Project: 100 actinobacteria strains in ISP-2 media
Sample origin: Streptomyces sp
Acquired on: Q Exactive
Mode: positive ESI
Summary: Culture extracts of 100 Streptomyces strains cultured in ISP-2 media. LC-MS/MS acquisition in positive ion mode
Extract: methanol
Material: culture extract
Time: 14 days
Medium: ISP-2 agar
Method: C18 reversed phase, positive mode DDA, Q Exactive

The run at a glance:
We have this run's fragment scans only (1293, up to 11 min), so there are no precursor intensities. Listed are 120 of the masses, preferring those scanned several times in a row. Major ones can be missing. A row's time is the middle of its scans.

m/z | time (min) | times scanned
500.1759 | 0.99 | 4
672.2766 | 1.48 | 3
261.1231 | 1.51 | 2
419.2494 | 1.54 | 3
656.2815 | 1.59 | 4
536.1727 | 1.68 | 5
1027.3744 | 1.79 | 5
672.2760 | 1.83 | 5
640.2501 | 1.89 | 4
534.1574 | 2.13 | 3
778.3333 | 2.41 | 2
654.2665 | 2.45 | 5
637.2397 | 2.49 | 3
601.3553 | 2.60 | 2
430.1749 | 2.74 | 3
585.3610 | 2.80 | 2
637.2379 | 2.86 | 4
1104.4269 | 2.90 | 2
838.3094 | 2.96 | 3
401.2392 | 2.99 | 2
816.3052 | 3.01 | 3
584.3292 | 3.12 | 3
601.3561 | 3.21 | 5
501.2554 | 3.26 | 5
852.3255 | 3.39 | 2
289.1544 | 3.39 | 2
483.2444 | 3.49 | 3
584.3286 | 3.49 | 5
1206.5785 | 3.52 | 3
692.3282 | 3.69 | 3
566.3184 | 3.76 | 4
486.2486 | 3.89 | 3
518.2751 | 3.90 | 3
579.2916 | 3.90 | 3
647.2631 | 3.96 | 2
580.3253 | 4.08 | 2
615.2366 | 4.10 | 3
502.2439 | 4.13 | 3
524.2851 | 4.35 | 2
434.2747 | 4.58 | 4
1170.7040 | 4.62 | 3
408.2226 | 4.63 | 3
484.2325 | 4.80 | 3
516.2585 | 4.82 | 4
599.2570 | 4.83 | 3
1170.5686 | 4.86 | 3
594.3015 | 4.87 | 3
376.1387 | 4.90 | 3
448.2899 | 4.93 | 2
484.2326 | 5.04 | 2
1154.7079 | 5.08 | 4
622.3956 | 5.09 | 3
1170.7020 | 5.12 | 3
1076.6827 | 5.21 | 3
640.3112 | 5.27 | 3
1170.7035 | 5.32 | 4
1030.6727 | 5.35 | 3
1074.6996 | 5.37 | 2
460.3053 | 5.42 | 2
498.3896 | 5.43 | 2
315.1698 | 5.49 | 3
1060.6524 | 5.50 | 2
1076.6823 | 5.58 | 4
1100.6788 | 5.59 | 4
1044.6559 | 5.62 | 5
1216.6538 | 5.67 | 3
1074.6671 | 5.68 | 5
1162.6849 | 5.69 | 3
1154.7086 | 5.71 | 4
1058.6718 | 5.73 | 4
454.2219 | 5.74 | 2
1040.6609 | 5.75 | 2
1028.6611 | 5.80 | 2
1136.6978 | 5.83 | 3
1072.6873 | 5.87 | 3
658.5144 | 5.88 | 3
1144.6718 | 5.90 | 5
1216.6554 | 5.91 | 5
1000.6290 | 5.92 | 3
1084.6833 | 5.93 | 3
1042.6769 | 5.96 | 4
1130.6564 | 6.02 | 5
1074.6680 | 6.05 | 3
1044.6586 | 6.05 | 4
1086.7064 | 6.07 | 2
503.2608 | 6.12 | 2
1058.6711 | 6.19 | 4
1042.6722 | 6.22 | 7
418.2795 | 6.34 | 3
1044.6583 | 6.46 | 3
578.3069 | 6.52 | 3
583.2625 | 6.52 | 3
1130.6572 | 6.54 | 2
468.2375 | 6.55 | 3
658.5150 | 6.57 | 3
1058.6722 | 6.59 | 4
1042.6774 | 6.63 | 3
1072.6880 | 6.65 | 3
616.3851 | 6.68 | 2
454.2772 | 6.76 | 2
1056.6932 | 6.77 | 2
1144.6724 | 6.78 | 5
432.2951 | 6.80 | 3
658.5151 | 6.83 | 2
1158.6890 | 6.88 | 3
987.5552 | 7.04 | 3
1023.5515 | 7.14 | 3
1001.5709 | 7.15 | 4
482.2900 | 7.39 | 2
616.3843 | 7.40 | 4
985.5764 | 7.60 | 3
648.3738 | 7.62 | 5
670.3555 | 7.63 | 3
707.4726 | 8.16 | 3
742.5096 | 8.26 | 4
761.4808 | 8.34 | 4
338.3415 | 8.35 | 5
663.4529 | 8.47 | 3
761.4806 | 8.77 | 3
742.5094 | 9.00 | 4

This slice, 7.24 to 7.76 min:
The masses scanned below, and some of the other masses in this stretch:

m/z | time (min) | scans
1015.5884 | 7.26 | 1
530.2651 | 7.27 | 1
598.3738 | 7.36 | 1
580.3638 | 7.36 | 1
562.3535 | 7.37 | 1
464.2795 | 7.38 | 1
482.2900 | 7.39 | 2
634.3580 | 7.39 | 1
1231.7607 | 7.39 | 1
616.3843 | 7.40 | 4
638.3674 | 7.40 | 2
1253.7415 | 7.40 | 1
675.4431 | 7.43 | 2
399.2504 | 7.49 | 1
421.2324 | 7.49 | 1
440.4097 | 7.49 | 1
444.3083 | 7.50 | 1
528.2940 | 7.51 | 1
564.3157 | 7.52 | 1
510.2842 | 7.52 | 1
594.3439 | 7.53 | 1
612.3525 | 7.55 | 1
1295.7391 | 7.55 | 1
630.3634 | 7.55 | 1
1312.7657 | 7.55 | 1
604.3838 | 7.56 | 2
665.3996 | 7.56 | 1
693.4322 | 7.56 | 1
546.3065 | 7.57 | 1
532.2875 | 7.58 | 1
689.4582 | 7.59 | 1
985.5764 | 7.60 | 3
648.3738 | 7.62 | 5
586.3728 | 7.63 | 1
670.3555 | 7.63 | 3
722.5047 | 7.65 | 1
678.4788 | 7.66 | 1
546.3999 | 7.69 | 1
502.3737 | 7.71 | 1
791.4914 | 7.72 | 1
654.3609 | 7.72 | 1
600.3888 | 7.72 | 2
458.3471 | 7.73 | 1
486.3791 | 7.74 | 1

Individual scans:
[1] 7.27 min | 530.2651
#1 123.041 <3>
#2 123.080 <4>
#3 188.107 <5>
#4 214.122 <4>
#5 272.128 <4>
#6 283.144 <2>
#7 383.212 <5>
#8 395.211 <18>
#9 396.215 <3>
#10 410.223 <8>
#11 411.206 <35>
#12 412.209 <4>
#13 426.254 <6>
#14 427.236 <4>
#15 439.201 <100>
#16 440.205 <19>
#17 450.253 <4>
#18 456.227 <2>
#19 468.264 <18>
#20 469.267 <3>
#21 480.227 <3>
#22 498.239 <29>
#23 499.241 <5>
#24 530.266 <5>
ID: Neutral losses: CH4O to 498.239, C3H9NO2 to 439.201. Formula candidates: C21H45N3O8PS+, score 0.36. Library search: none.

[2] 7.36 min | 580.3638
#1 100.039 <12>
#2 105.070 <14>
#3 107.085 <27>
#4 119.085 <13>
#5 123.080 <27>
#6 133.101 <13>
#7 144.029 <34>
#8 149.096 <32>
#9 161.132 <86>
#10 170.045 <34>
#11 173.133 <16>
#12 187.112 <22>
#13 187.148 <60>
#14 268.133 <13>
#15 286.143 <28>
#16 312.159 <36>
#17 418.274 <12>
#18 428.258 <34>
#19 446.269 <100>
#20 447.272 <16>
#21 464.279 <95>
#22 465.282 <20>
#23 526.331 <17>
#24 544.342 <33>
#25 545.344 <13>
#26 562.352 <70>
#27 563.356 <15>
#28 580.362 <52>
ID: Ion formula probably C35H50NO6+. This ion alone may not settle the call.
Annotated peaks: 580.362 = C35H50NO6+ (precursor); 562.352 = C35H48NO5+ (H2O lost); 544.342 = C35H46NO4+ (2 H2O lost); 526.331 = C35H44NO3+ (3 H2O lost); 464.279 = C29H38NO4+ (C6H12O2 lost); 446.269 = C29H36NO3+ (C6H14O3 lost); 418.274 = C28H36NO2+ (C7H14O4 lost); 312.159 = C19H22NO3+; 286.143 = C17H20NO3+; 268.133 = C17H18NO2+; 187.148 = C14H19+; 187.112 = C13H15O+; 173.133 = C13H17+; 170.045 = C7H8NO4+; 161.132 = C12H17+; 149.096 = C10H13O+; 144.029 = C5H6NO4+; 133.101 = C10H13+; 123.080 = C8H11O+; 119.085 = C9H11+; 107.085 = C8H11+; 105.070 = C8H9+; 100.039 = C4H6NO2+

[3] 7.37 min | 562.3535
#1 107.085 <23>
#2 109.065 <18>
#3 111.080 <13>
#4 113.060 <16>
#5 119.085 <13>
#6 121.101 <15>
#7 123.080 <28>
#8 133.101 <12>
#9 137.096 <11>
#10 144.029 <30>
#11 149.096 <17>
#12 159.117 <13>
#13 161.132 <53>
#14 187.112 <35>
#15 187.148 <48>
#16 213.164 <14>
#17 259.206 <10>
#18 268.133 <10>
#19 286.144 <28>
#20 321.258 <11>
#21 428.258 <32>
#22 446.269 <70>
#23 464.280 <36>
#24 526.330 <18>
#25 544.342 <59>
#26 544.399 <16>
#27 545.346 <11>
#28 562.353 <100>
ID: Neutral losses: H2O to 544.342. Formula candidates: C35H48NO5+, score 0.67. If C35H48NO5+: fragment formulas: 544.342 C35H46NO4+, 526.330 C35H44NO3+, 464.280 C29H38NO4+, 446.269 C29H36NO3+, 428.258 C29H34NO2+, 321.258 C24H33+, 286.144 C17H20NO3+, 268.133 C17H18NO2+, 259.206 C18H27O+, 213.164 C16H21+, 187.148 C14H19+, 187.112 C13H15O+, 161.132 C12H17+, 159.117 C12H15+, 149.096 C10H13O+, 144.029 C5H6NO4+, 137.096 C9H13O+, 133.101 C10H13+, 123.080 C8H11O+, 121.101 C9H13+, 119.085 C9H11+, 113.060 C6H9O2+, 111.080 C7H11O+, 109.065 C7H9O+, 107.085 C8H11+. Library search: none.

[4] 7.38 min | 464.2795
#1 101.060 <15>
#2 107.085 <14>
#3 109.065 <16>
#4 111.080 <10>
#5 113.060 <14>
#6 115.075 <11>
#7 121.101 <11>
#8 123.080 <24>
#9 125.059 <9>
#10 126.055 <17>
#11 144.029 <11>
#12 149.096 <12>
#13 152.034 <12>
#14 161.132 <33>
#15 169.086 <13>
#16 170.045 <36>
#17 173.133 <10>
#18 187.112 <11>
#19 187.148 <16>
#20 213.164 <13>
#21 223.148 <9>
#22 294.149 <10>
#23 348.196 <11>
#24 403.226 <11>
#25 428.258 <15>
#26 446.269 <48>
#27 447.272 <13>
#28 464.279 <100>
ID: Composition C29H38NO4+; not identified further.
Annotated peaks: 464.279 = C29H38NO4+ (precursor); 446.269 = C29H36NO3+ (H2O lost); 428.258 = C29H34NO2+ (2 H2O lost); 403.226 = C27H31O3+ (C2H7NO lost); 348.196 = C23H26NO2+ (C6H12O2 lost); 294.149 = C19H20NO2+ (C10H18O2 lost); 223.148 = C17H19+; 213.164 = C16H21+; 187.148 = C14H19+; 187.112 = C13H15O+; 173.133 = C13H17+; 170.045 = C7H8NO4+; 169.086 = C9H13O3+; 161.132 = C12H17+; 152.034 = C7H6NO3+; 149.096 = C10H13O+; 144.029 = C5H6NO4+; 126.055 = C6H8NO2+; 125.059 = C7H9O2+; 123.080 = C8H11O+; 121.101 = C9H13+; 115.075 = C6H11O2+; 113.060 = C6H9O2+; 111.080 = C7H11O+; 109.065 = C7H9O+; 107.085 = C8H11+; 101.060 = C5H9O2+

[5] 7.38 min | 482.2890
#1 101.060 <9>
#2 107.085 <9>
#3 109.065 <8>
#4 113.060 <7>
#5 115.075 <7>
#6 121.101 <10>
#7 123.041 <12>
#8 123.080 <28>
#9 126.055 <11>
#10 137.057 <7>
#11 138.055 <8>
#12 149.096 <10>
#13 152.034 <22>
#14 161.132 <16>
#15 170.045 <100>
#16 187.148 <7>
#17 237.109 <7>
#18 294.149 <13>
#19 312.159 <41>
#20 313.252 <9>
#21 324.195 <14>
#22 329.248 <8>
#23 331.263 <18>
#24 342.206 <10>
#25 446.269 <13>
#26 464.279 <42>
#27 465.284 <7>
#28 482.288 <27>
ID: Composition C29H40NO5+; not identified further.
Annotated peaks: 482.288 = C29H40NO5+ (precursor); 464.279 = C29H38NO4+ (H2O lost); 446.269 = C29H36NO3+ (2 H2O lost); 342.206 = C21H28NO3+ (C8H12O2 lost); 331.263 = C22H35O2+ (C7H5NO3 lost); 329.248 = C22H33O2+ (C7H7NO3 lost); 324.195 = C21H26NO2+ (C8H14O3 lost); 313.252 = C22H33O+ (C7H7NO4 lost); 312.159 = C19H22NO3+ (C10H18O2 lost); 294.149 = C19H20NO2+ (C10H20O3 lost); 187.148 = C14H19+; 170.045 = C7H8NO4+; 161.132 = C12H17+; 152.034 = C7H6NO3+; 149.096 = C10H13O+; 138.055 = C7H8NO2+; 126.055 = C6H8NO2+; 123.080 = C8H11O+; 121.101 = C9H13+; 115.075 = C6H11O2+; 113.060 = C6H9O2+; 109.065 = C7H9O+; 107.085 = C8H11+; 101.060 = C5H9O2+

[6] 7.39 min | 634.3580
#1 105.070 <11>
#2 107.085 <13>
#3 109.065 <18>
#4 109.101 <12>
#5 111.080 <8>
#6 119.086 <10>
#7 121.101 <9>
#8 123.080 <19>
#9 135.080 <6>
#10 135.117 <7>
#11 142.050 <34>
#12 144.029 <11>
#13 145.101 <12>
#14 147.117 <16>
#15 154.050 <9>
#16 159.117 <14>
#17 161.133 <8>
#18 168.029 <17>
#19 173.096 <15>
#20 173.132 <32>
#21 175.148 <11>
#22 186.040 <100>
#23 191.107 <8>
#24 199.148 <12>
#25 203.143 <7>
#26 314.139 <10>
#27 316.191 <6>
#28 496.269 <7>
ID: Ion formula probably C34H52NO10+.
Annotated peaks: 316.191 = C19H26NO3+; 314.139 = C18H20NO4+; 203.143 = C14H19O+; 199.148 = C15H19+; 191.107 = C12H15O2+; 186.040 = C7H8NO5+; 175.148 = C13H19+; 173.132 = C13H17+; 173.096 = C12H13O+; 168.029 = C7H6NO4+; 161.133 = C12H17+; 159.117 = C12H15+; 154.050 = C7H8NO3+; 147.117 = C11H15+; 145.101 = C11H13+; 144.029 = C5H6NO4+; 142.050 = C6H8NO3+; 135.117 = C10H15+; 135.080 = C9H11O+; 123.080 = C8H11O+; 121.101 = C9H13+; 119.086 = C9H11+; 111.080 = C7H11O+; 109.101 = C8H13+; 109.065 = C7H9O+; 107.085 = C8H11+; 105.070 = C8H9+

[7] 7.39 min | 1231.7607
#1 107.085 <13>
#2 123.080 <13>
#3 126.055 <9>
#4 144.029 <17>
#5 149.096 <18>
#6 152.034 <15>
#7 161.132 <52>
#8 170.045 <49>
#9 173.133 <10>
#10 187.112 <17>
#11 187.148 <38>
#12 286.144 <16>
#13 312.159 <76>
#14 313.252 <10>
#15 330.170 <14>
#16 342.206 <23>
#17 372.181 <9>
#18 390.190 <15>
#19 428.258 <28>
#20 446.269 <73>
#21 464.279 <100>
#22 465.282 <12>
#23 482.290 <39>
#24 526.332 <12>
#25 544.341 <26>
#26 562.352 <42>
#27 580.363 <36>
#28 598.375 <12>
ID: Small ions: 173.133 C13H17+, 170.045 C7H8NO4+, 161.132 C12H17+, 149.096 C10H13O+, 144.029 C5H6NO4+, 126.055 C6H8NO2+, 123.080 C8H11O+, 107.085 C8H11+. Formula: undetermined. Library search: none.

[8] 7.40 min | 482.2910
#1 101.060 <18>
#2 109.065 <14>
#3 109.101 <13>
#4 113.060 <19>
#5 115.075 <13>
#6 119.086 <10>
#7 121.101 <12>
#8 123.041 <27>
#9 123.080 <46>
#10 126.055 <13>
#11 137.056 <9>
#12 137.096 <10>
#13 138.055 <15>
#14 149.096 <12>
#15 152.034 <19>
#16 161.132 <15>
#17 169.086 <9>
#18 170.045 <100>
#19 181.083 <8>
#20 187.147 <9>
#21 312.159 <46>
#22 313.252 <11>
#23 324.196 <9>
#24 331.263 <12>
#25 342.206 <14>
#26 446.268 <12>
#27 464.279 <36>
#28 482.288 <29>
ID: Composition C29H40NO5+; not identified further.
Annotated peaks: 482.288 = C29H40NO5+ (precursor); 464.279 = C29H38NO4+ (H2O lost); 446.268 = C29H36NO3+ (2 H2O lost); 342.206 = C21H28NO3+ (C8H12O2 lost); 331.263 = C22H35O2+ (C7H5NO3 lost); 324.196 = C21H26NO2+ (C8H14O3 lost); 313.252 = C22H33O+ (C7H7NO4 lost); 312.159 = C19H22NO3+ (C10H18O2 lost); 187.147 = C14H19+; 170.045 = C7H8NO4+; 169.086 = C9H13O3+; 161.132 = C12H17+; 152.034 = C7H6NO3+; 149.096 = C10H13O+; 138.055 = C7H8NO2+; 137.096 = C9H13O+; 126.055 = C6H8NO2+; 123.080 = C8H11O+; 121.101 = C9H13+; 119.086 = C9H11+; 115.075 = C6H11O2+; 113.060 = C6H9O2+; 109.101 = C8H13+; 109.065 = C7H9O+; 101.060 = C5H9O2+

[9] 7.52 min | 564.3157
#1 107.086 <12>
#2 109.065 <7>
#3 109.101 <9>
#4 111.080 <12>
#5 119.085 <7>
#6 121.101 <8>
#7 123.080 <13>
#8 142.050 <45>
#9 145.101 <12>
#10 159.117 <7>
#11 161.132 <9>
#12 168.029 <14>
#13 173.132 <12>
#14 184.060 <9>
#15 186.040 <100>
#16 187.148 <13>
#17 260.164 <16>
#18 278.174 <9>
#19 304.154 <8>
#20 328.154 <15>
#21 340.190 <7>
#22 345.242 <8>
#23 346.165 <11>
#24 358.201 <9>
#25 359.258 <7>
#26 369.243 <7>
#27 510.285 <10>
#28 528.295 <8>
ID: Composition C30H46NO9+; not identified further.
Annotated peaks: 528.295 = C30H42NO7+ (2 H2O lost); 510.285 = C30H40NO6+ (3 H2O lost); 369.243 = C24H33O3+ (C6H13NO6 lost); 359.258 = C23H35O3+; 358.201 = C21H28NO4+; 346.165 = C19H24NO5+; 345.242 = C22H33O3+; 340.190 = C21H26NO3+; 328.154 = C19H22NO4+; 304.154 = C17H22NO4+; 278.174 = C16H24NO3+; 260.164 = C16H22NO2+; 187.148 = C14H19+; 186.040 = C7H8NO5+; 184.060 = C8H10NO4+; 173.132 = C13H17+; 168.029 = C7H6NO4+; 161.132 = C12H17+; 159.117 = C12H15+; 145.101 = C11H13+; 142.050 = C6H8NO3+; 123.080 = C8H11O+; 121.101 = C9H13+; 119.085 = C9H11+; 111.080 = C7H11O+; 109.101 = C8H13+; 109.065 = C7H9O+; 107.086 = C8H11+

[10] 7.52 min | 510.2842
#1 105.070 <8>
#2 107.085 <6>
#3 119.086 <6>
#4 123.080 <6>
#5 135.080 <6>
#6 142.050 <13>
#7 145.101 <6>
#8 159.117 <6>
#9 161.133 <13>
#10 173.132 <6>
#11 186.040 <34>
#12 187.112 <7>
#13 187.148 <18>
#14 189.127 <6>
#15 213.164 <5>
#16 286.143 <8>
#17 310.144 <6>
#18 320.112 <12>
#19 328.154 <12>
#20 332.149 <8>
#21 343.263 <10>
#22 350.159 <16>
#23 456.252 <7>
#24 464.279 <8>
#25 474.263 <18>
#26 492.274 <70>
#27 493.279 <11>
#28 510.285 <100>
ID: Composition C30H40NO6+; not identified further.
Annotated peaks: 510.285 = C30H40NO6+ (precursor); 492.274 = C30H38NO5+ (H2O lost); 474.263 = C30H36NO4+ (2 H2O lost); 464.279 = C29H38NO4+ (CH2O2 lost); 456.252 = C30H34NO3+ (3 H2O lost); 350.159 = C18H24NO6+ (C12H16 lost); 343.263 = C23H35O2+ (C7H5NO4 lost); 332.149 = C18H22NO5+ (C12H18O lost); 328.154 = C19H22NO4+ (C11H18O2 lost); 320.112 = C16H18NO6+ (C14H22 lost); 310.144 = C19H20NO3+; 286.143 = C17H20NO3+; 213.164 = C16H21+; 189.127 = C13H17O+; 187.148 = C14H19+; 187.112 = C13H15O+; 186.040 = C7H8NO5+; 173.132 = C13H17+; 161.133 = C12H17+; 159.117 = C12H15+; 145.101 = C11H13+; 142.050 = C6H8NO3+; 135.080 = C9H11O+; 123.080 = C8H11O+; 119.086 = C9H11+; 107.085 = C8H11+; 105.070 = C8H9+

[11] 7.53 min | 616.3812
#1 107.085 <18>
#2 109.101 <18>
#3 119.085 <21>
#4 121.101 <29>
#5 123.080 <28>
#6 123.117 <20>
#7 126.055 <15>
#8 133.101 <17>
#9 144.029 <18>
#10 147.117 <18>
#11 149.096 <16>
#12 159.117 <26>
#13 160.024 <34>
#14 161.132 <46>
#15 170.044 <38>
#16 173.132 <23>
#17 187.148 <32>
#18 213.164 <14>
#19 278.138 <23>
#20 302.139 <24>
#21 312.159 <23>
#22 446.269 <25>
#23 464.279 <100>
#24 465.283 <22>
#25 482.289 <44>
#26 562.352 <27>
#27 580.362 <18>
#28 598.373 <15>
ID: Likely formula C35H53NO8 ([M+H]+, ion C35H54NO8+).
Annotated peaks: 598.373 = C35H52NO7+ (H2O lost); 580.362 = C35H50NO6+ (2 H2O lost); 562.352 = C35H48NO5+ (3 H2O lost); 482.289 = C29H40NO5+ (C6H14O3 lost); 312.159 = C19H22NO3+; 302.139 = C17H20NO4+; 278.138 = C15H20NO4+; 213.164 = C16H21+; 187.148 = C14H19+; 173.132 = C13H17+; 170.044 = C7H8NO4+; 161.132 = C12H17+; 160.024 = C5H6NO5+; 159.117 = C12H15+; 149.096 = C10H13O+; 147.117 = C11H15+; 144.029 = C5H6NO4+; 133.101 = C10H13+; 126.055 = C6H8NO2+; 123.117 = C9H15+; 123.080 = C8H11O+; 121.101 = C9H13+; 119.085 = C9H11+; 109.101 = C8H13+; 107.085 = C8H11+

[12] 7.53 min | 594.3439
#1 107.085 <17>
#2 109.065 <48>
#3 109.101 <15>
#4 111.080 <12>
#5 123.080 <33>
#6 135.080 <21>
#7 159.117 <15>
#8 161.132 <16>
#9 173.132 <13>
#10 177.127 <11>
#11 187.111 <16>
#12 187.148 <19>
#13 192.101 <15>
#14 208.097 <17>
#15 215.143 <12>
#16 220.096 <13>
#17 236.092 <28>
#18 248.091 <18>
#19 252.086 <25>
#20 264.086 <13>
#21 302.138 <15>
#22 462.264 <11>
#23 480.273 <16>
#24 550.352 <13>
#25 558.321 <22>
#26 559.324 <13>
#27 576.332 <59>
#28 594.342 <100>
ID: Small ions: 173.132 C13H17+, 161.132 C12H17+, 159.117 C12H15+, 135.080 C9H11O+, 123.080 C8H11O+, 111.080 C7H11O+, 109.101 C8H13+, 109.065 C7H9O+, 107.085 C8H11+. Formula: undetermined. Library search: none.

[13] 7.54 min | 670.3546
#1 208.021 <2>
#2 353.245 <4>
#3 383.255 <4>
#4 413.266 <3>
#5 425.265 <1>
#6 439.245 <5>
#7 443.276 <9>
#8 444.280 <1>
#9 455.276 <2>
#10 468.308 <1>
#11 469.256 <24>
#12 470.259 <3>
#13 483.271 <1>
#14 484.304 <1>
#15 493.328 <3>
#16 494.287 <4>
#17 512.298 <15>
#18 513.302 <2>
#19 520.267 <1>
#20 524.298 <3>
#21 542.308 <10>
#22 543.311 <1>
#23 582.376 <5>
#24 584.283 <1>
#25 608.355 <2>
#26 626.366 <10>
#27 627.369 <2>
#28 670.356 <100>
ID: Likely formula C35H53NO10 ([M+Na]+, ion C35H53NNaO10+).
Annotated peaks: 670.356 = C35H53NNaO10+ (precursor); 626.366 = C34H53NNaO8+ (CO2 lost); 608.355 = C34H51NNaO7+ (CH2O3 lost); 584.283 = C30H43NNaO9+ (C5H10O lost); 582.376 = C33H53NNaO6+ (C2O4 lost); 542.308 = C29H45NNaO7+ (C6H8O3 lost); 524.298 = C29H43NNaO6+ (C6H10O4 lost); 520.267 = C29H39NNaO6+ (C6H14O4 lost); 512.298 = C28H43NNaO6+ (C7H10O4 lost); 494.287 = C28H41NNaO5+ (C7H12O5 lost); 493.328 = C30H46NaO4+ (C5H7NO6 lost); 484.304 = C27H43NNaO5+ (C8H10O5 lost); 483.271 = C27H40NaO6+ (C8H13NO4 lost); 469.256 = C26H38NaO6+; 468.308 = C27H43NNaO4+; 455.276 = C26H40NaO5+; 443.276 = C25H40NaO5+; 439.245 = C25H36NaO5+; 425.265 = C25H38NaO4+; 413.266 = C24H38NaO4+; 383.255 = C23H36NaO3+; 353.245 = C22H34NaO2+; 208.021 = C7H7NNaO5+

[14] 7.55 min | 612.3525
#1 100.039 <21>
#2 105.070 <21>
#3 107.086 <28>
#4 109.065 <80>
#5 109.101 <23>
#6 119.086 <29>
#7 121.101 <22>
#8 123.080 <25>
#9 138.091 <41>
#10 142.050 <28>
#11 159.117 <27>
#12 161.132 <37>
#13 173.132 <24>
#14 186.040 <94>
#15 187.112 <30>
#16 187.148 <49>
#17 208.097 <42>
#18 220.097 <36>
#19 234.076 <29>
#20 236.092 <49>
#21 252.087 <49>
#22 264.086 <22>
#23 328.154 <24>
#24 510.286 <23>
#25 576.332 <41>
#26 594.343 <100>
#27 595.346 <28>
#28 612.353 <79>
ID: Ion formula probably C35H50NO8+.
Annotated peaks: 612.353 = C35H50NO8+ (precursor); 594.343 = C35H48NO7+ (H2O lost); 576.332 = C35H46NO6+ (2 H2O lost); 510.286 = C30H40NO6+ (C5H10O2 lost); 328.154 = C19H22NO4+; 264.086 = C13H14NO5+; 252.087 = C12H14NO5+; 236.092 = C12H14NO4+; 234.076 = C12H12NO4+; 220.097 = C12H14NO3+; 208.097 = C11H14NO3+; 187.148 = C14H19+; 187.112 = C13H15O+; 186.040 = C7H8NO5+; 173.132 = C13H17+; 161.132 = C12H17+; 159.117 = C12H15+; 142.050 = C6H8NO3+; 138.091 = C8H12NO+; 123.080 = C8H11O+; 121.101 = C9H13+; 119.086 = C9H11+; 109.101 = C8H13+; 109.065 = C7H9O+; 107.086 = C8H11+; 105.070 = C8H9+; 100.039 = C4H6NO2+

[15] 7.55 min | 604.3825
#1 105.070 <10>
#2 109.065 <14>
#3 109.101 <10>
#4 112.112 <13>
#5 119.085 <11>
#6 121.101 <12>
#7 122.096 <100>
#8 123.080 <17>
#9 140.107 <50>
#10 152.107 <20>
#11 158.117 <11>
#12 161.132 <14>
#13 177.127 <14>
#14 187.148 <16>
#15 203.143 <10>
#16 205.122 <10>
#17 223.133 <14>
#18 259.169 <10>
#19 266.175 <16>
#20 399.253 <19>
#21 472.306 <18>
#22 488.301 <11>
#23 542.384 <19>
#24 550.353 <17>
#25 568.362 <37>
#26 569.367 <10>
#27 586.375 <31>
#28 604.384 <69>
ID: Composition C34H54NO8+; not identified further.
Annotated peaks: 604.384 = C34H54NO8+ (precursor); 586.375 = C34H52NO7+ (H2O lost); 568.362 = C34H50NO6+ (2 H2O lost); 550.353 = C34H48NO5+ (3 H2O lost); 542.384 = C33H52NO5+ (CH2O3 lost); 488.301 = C28H42NO6+ (C6H12O2 lost); 472.306 = C28H42NO5+ (C6H12O3 lost); 399.253 = C25H35O4+; 266.175 = C15H24NO3+; 259.169 = C17H23O2+; 223.133 = C13H19O3+; 205.122 = C13H17O2+; 203.143 = C14H19O+; 187.148 = C14H19+; 177.127 = C12H17O+; 161.132 = C12H17+; 158.117 = C8H16NO2+; 152.107 = C9H14NO+; 140.107 = C8H14NO+; 123.080 = C8H11O+; 122.096 = C8H12N+; 121.101 = C9H13+; 119.085 = C9H11+; 112.112 = C7H14N+; 109.101 = C8H13+; 109.065 = C7H9O+; 105.070 = C8H9+

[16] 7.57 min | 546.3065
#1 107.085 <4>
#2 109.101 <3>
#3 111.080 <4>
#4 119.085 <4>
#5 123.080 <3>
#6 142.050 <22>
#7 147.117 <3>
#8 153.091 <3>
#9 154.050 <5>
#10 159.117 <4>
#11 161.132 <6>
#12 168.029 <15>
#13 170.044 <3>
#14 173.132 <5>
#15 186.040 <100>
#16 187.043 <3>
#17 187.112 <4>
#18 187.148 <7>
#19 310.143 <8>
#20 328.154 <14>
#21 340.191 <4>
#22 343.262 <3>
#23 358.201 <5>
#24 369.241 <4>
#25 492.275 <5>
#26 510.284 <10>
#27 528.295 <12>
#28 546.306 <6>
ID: Composition C30H44NO8+; not identified further.
Annotated peaks: 546.306 = C30H44NO8+ (precursor); 528.295 = C30H42NO7+ (H2O lost); 510.284 = C30H40NO6+ (2 H2O lost); 492.275 = C30H38NO5+ (3 H2O lost); 369.241 = C24H33O3+ (C6H11NO5 lost); 358.201 = C21H28NO4+ (C9H16O4 lost); 340.191 = C21H26NO3+; 328.154 = C19H22NO4+; 310.143 = C19H20NO3+; 187.148 = C14H19+; 187.112 = C13H15O+; 186.040 = C7H8NO5+; 173.132 = C13H17+; 168.029 = C7H6NO4+; 161.132 = C12H17+; 154.050 = C7H8NO3+; 142.050 = C6H8NO3+; 119.085 = C9H11+; 107.085 = C8H11+

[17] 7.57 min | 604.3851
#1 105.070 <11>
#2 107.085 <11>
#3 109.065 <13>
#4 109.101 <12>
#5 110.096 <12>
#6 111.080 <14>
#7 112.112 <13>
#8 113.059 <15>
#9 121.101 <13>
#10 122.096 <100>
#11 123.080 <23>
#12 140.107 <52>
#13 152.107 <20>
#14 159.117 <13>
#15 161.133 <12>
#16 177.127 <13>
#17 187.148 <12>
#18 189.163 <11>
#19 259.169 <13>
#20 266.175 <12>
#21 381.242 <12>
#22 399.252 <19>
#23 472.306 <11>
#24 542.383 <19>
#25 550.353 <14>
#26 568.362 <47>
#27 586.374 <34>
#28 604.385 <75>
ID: Composition C34H54NO8+; not identified further.
Annotated peaks: 604.385 = C34H54NO8+ (precursor); 586.374 = C34H52NO7+ (H2O lost); 568.362 = C34H50NO6+ (2 H2O lost); 550.353 = C34H48NO5+ (3 H2O lost); 542.383 = C33H52NO5+ (CH2O3 lost); 472.306 = C28H42NO5+ (C6H12O3 lost); 399.252 = C25H35O4+; 381.242 = C25H33O3+; 266.175 = C15H24NO3+; 259.169 = C17H23O2+; 189.163 = C14H21+; 187.148 = C14H19+; 177.127 = C12H17O+; 161.133 = C12H17+; 159.117 = C12H15+; 152.107 = C9H14NO+; 140.107 = C8H14NO+; 123.080 = C8H11O+; 122.096 = C8H12N+; 121.101 = C9H13+; 113.059 = C6H9O2+; 112.112 = C7H14N+; 111.080 = C7H11O+; 110.096 = C7H12N+; 109.101 = C8H13+; 109.065 = C7H9O+; 107.085 = C8H11+; 105.070 = C8H9+

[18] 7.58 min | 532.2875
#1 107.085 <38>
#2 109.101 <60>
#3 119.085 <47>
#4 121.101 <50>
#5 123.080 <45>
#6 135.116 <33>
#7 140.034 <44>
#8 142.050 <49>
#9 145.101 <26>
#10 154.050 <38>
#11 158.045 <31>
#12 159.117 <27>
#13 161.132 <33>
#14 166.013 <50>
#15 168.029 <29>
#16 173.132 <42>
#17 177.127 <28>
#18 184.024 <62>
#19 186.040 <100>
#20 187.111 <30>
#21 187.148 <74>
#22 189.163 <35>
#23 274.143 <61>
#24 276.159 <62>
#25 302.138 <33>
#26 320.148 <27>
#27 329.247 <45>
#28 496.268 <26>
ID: Small ions: 173.132 C13H17+, 161.132 C12H17+, 159.117 C12H15+, 158.045 C6H8NO4+, 154.050 C7H8NO3+, 145.101 C11H13+, 142.050 C6H8NO3+, 140.034 C6H6NO3+, 135.116 C10H15+, 123.080 C8H11O+, 121.101 C9H13+, 119.085 C9H11+, 109.101 C8H13+, 107.085 C8H11+. Formula candidates: C22H47NO11P+, score 0.45; C27H43NNaO8+, score 0.25. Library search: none.

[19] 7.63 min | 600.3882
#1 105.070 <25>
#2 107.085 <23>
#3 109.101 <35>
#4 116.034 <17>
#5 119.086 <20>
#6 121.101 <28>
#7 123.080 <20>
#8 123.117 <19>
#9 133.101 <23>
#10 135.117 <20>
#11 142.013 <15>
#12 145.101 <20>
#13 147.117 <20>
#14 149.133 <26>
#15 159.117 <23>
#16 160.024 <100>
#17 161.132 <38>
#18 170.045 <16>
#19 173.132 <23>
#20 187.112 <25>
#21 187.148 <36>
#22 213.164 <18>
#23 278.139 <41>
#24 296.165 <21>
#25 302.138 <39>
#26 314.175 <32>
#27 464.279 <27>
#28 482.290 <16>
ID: Ion formula probably C35H54NO7+.
Annotated peaks: 482.290 = C29H40NO5+ (C6H14O2 lost); 314.175 = C19H24NO3+; 302.138 = C17H20NO4+; 296.165 = C19H22NO2+; 278.139 = C15H20NO4+; 213.164 = C16H21+; 187.148 = C14H19+; 187.112 = C13H15O+; 173.132 = C13H17+; 170.045 = C7H8NO4+; 161.132 = C12H17+; 160.024 = C5H6NO5+; 159.117 = C12H15+; 149.133 = C11H17+; 147.117 = C11H15+; 145.101 = C11H13+; 142.013 = C5H4NO4+; 135.117 = C10H15+; 133.101 = C10H13+; 123.117 = C9H15+; 123.080 = C8H11O+; 121.101 = C9H13+; 119.086 = C9H11+; 116.034 = C4H6NO3+; 109.101 = C8H13+; 107.085 = C8H11+; 105.070 = C8H9+

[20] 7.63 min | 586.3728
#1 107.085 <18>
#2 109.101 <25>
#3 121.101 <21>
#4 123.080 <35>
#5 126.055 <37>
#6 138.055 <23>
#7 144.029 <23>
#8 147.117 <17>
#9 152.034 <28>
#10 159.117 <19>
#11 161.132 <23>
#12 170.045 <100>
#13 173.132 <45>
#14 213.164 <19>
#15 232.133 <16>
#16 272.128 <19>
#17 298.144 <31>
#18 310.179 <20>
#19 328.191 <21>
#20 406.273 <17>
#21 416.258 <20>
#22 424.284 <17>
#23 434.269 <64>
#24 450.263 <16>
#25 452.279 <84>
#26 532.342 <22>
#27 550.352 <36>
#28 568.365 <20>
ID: Ion formula probably C34H52NO7+.
Annotated peaks: 568.365 = C34H50NO6+ (H2O lost); 550.352 = C34H48NO5+ (2 H2O lost); 532.342 = C34H46NO4+ (3 H2O lost); 452.279 = C28H38NO4+ (C6H14O3 lost); 424.284 = C27H38NO3+ (C7H14O4 lost); 406.273 = C27H36NO2+ (C7H16O5 lost); 328.191 = C20H26NO3+; 310.179 = C20H24NO2+; 298.144 = C18H20NO3+; 272.128 = C16H18NO3+; 232.133 = C14H18NO2+; 213.164 = C16H21+; 173.132 = C13H17+; 170.045 = C7H8NO4+; 161.132 = C12H17+; 159.117 = C12H15+; 152.034 = C7H6NO3+; 147.117 = C11H15+; 144.029 = C5H6NO4+; 138.055 = C7H8NO2+; 126.055 = C6H8NO2+; 123.080 = C8H11O+; 121.101 = C9H13+; 109.101 = C8H13+; 107.085 = C8H11+

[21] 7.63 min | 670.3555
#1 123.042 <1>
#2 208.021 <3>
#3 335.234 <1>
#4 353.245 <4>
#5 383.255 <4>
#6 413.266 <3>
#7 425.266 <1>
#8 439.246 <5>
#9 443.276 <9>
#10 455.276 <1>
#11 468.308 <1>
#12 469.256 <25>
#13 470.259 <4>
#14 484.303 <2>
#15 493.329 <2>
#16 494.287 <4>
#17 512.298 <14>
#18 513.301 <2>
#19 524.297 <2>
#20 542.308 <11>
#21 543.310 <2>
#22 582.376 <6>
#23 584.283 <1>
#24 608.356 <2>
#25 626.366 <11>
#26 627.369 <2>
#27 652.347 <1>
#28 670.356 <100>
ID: Likely formula C35H53NO10 ([M+Na]+, ion C35H53NNaO10+).
Annotated peaks: 670.356 = C35H53NNaO10+ (precursor); 626.366 = C34H53NNaO8+ (CO2 lost); 608.356 = C34H51NNaO7+ (CH2O3 lost); 584.283 = C30H43NNaO9+ (C5H10O lost); 582.376 = C33H53NNaO6+ (C2O4 lost); 542.308 = C29H45NNaO7+ (C6H8O3 lost); 524.297 = C29H43NNaO6+ (C6H10O4 lost); 512.298 = C28H43NNaO6+ (C7H10O4 lost); 494.287 = C28H41NNaO5+ (C7H12O5 lost); 493.329 = C30H46NaO4+ (C5H7NO6 lost); 484.303 = C27H43NNaO5+ (C8H10O5 lost); 469.256 = C26H38NaO6+; 468.308 = C27H43NNaO4+; 455.276 = C26H40NaO5+; 443.276 = C25H40NaO5+; 439.246 = C25H36NaO5+; 425.266 = C25H38NaO4+; 413.266 = C24H38NaO4+; 383.255 = C23H36NaO3+; 353.245 = C22H34NaO2+; 335.234 = C22H32NaO+; 208.021 = C7H7NNaO5+; 123.042 = C5H8NaO2+

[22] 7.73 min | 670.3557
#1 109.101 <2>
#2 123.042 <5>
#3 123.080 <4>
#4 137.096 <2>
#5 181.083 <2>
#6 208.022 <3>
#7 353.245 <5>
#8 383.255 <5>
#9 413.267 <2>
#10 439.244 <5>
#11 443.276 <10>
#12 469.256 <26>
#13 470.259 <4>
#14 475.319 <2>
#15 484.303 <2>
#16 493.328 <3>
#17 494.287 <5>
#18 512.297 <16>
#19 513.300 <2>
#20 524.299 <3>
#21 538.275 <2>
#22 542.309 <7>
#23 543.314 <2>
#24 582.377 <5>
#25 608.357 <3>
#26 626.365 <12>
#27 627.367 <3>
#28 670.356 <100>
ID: Likely formula C35H53NO10 ([M+Na]+, ion C35H53NNaO10+).
Annotated peaks: 670.356 = C35H53NNaO10+ (precursor); 626.365 = C34H53NNaO8+ (CO2 lost); 608.357 = C34H51NNaO7+ (CH2O3 lost); 542.309 = C29H45NNaO7+ (C6H8O3 lost); 524.299 = C29H43NNaO6+ (C6H10O4 lost); 512.297 = C28H43NNaO6+ (C7H10O4 lost); 494.287 = C28H41NNaO5+ (C7H12O5 lost); 493.328 = C30H46NaO4+ (C5H7NO6 lost); 484.303 = C27H43NNaO5+ (C8H10O5 lost); 469.256 = C26H38NaO6+; 443.276 = C25H40NaO5+; 439.244 = C25H36NaO5+; 413.267 = C24H38NaO4+; 383.255 = C23H36NaO3+; 353.245 = C22H34NaO2+; 208.022 = C7H7NNaO5+; 181.083 = C8H14NaO3+; 137.096 = C9H13O+; 123.080 = C8H11O+; 123.042 = C5H8NaO2+; 109.101 = C8H13+

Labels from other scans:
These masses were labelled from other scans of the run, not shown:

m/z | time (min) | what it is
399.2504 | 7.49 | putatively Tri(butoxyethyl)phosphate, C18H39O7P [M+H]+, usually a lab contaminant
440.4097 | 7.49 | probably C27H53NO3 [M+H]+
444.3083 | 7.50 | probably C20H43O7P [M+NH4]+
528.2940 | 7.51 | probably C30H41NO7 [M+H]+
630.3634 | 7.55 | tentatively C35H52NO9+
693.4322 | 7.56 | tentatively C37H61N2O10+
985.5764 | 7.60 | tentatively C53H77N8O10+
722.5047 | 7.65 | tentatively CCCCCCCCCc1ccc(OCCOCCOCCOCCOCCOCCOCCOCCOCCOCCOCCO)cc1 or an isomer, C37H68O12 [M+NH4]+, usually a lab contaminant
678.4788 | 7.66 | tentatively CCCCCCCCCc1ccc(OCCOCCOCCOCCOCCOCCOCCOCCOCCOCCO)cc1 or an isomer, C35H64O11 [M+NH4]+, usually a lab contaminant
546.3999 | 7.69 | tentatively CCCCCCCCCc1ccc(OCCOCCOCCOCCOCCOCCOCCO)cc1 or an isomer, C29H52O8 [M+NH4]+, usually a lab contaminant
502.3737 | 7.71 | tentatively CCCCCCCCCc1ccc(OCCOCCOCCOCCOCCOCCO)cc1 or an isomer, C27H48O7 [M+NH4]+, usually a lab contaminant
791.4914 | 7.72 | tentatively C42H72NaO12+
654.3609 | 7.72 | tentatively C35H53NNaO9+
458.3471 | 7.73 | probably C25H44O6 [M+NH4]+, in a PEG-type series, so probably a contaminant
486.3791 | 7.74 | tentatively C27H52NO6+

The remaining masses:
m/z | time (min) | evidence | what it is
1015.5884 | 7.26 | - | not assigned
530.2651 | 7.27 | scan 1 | not assigned
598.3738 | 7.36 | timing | probably [M+H-H2O]+ of the molecule that gives 616.3843 (C35H53NO8)
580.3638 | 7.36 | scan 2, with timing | probably [M+H-2H2O]+ of the molecule that gives 616.3843 (C35H53NO8)
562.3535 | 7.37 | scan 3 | not assigned
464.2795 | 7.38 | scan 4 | C29H38NO4+
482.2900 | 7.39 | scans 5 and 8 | C29H40NO5+
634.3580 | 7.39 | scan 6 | tentatively C34H52NO10+
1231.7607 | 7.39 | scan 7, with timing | probably [2M+H]+ of the molecule that gives 616.3843 (C35H53NO8)
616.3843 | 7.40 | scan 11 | probably C35H53NO8 [M+H]+
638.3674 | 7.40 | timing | probably [M+Na]+ of the molecule that gives 616.3843 (C35H53NO8)
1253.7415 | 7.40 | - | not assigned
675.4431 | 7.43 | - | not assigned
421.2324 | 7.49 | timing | probably [M+Na]+ of the molecule that gives 399.2504 (putatively Tri(butoxyethyl)phosphate), usually a lab contaminant
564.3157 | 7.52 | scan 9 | C30H46NO9+
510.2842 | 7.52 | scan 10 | C30H40NO6+
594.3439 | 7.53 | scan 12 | not assigned
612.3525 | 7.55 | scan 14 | tentatively C35H50NO8+
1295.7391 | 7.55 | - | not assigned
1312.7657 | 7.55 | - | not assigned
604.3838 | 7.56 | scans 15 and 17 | C34H54NO8+
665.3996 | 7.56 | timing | probably [M+NH4]+ of the molecule that gives 670.3555 (C35H53NO10)
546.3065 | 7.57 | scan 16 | C30H44NO8+
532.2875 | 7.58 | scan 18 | not assigned
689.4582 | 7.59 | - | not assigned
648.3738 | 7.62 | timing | probably [M+H]+ of the molecule that gives 670.3555 (C35H53NO10)
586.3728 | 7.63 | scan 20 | tentatively C34H52NO7+
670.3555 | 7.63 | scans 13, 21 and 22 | probably C35H53NO10 [M+Na]+
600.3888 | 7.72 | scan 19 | tentatively C35H54NO7+

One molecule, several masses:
- At 7.40 min, 5 masses probably come from one molecule, C35H53NO8: 616.3843 [M+H]+, 638.3674 [M+Na]+, 598.3738 [M+H-H2O]+, 580.3638 [M+H-2H2O]+ and 1231.7607 [2M+H]+.
- At 7.49 min, 2 masses probably come from one molecule, putatively Tri(butoxyethyl)phosphate (C18H39O7P), usually a lab contaminant: 399.2504 [M+H]+ and 421.2324 [M+Na]+.
- At 7.63 min, 3 masses probably come from one molecule, C35H53NO10: 670.3555 [M+Na]+, 648.3738 [M+H]+ and 665.3996 [M+NH4]+.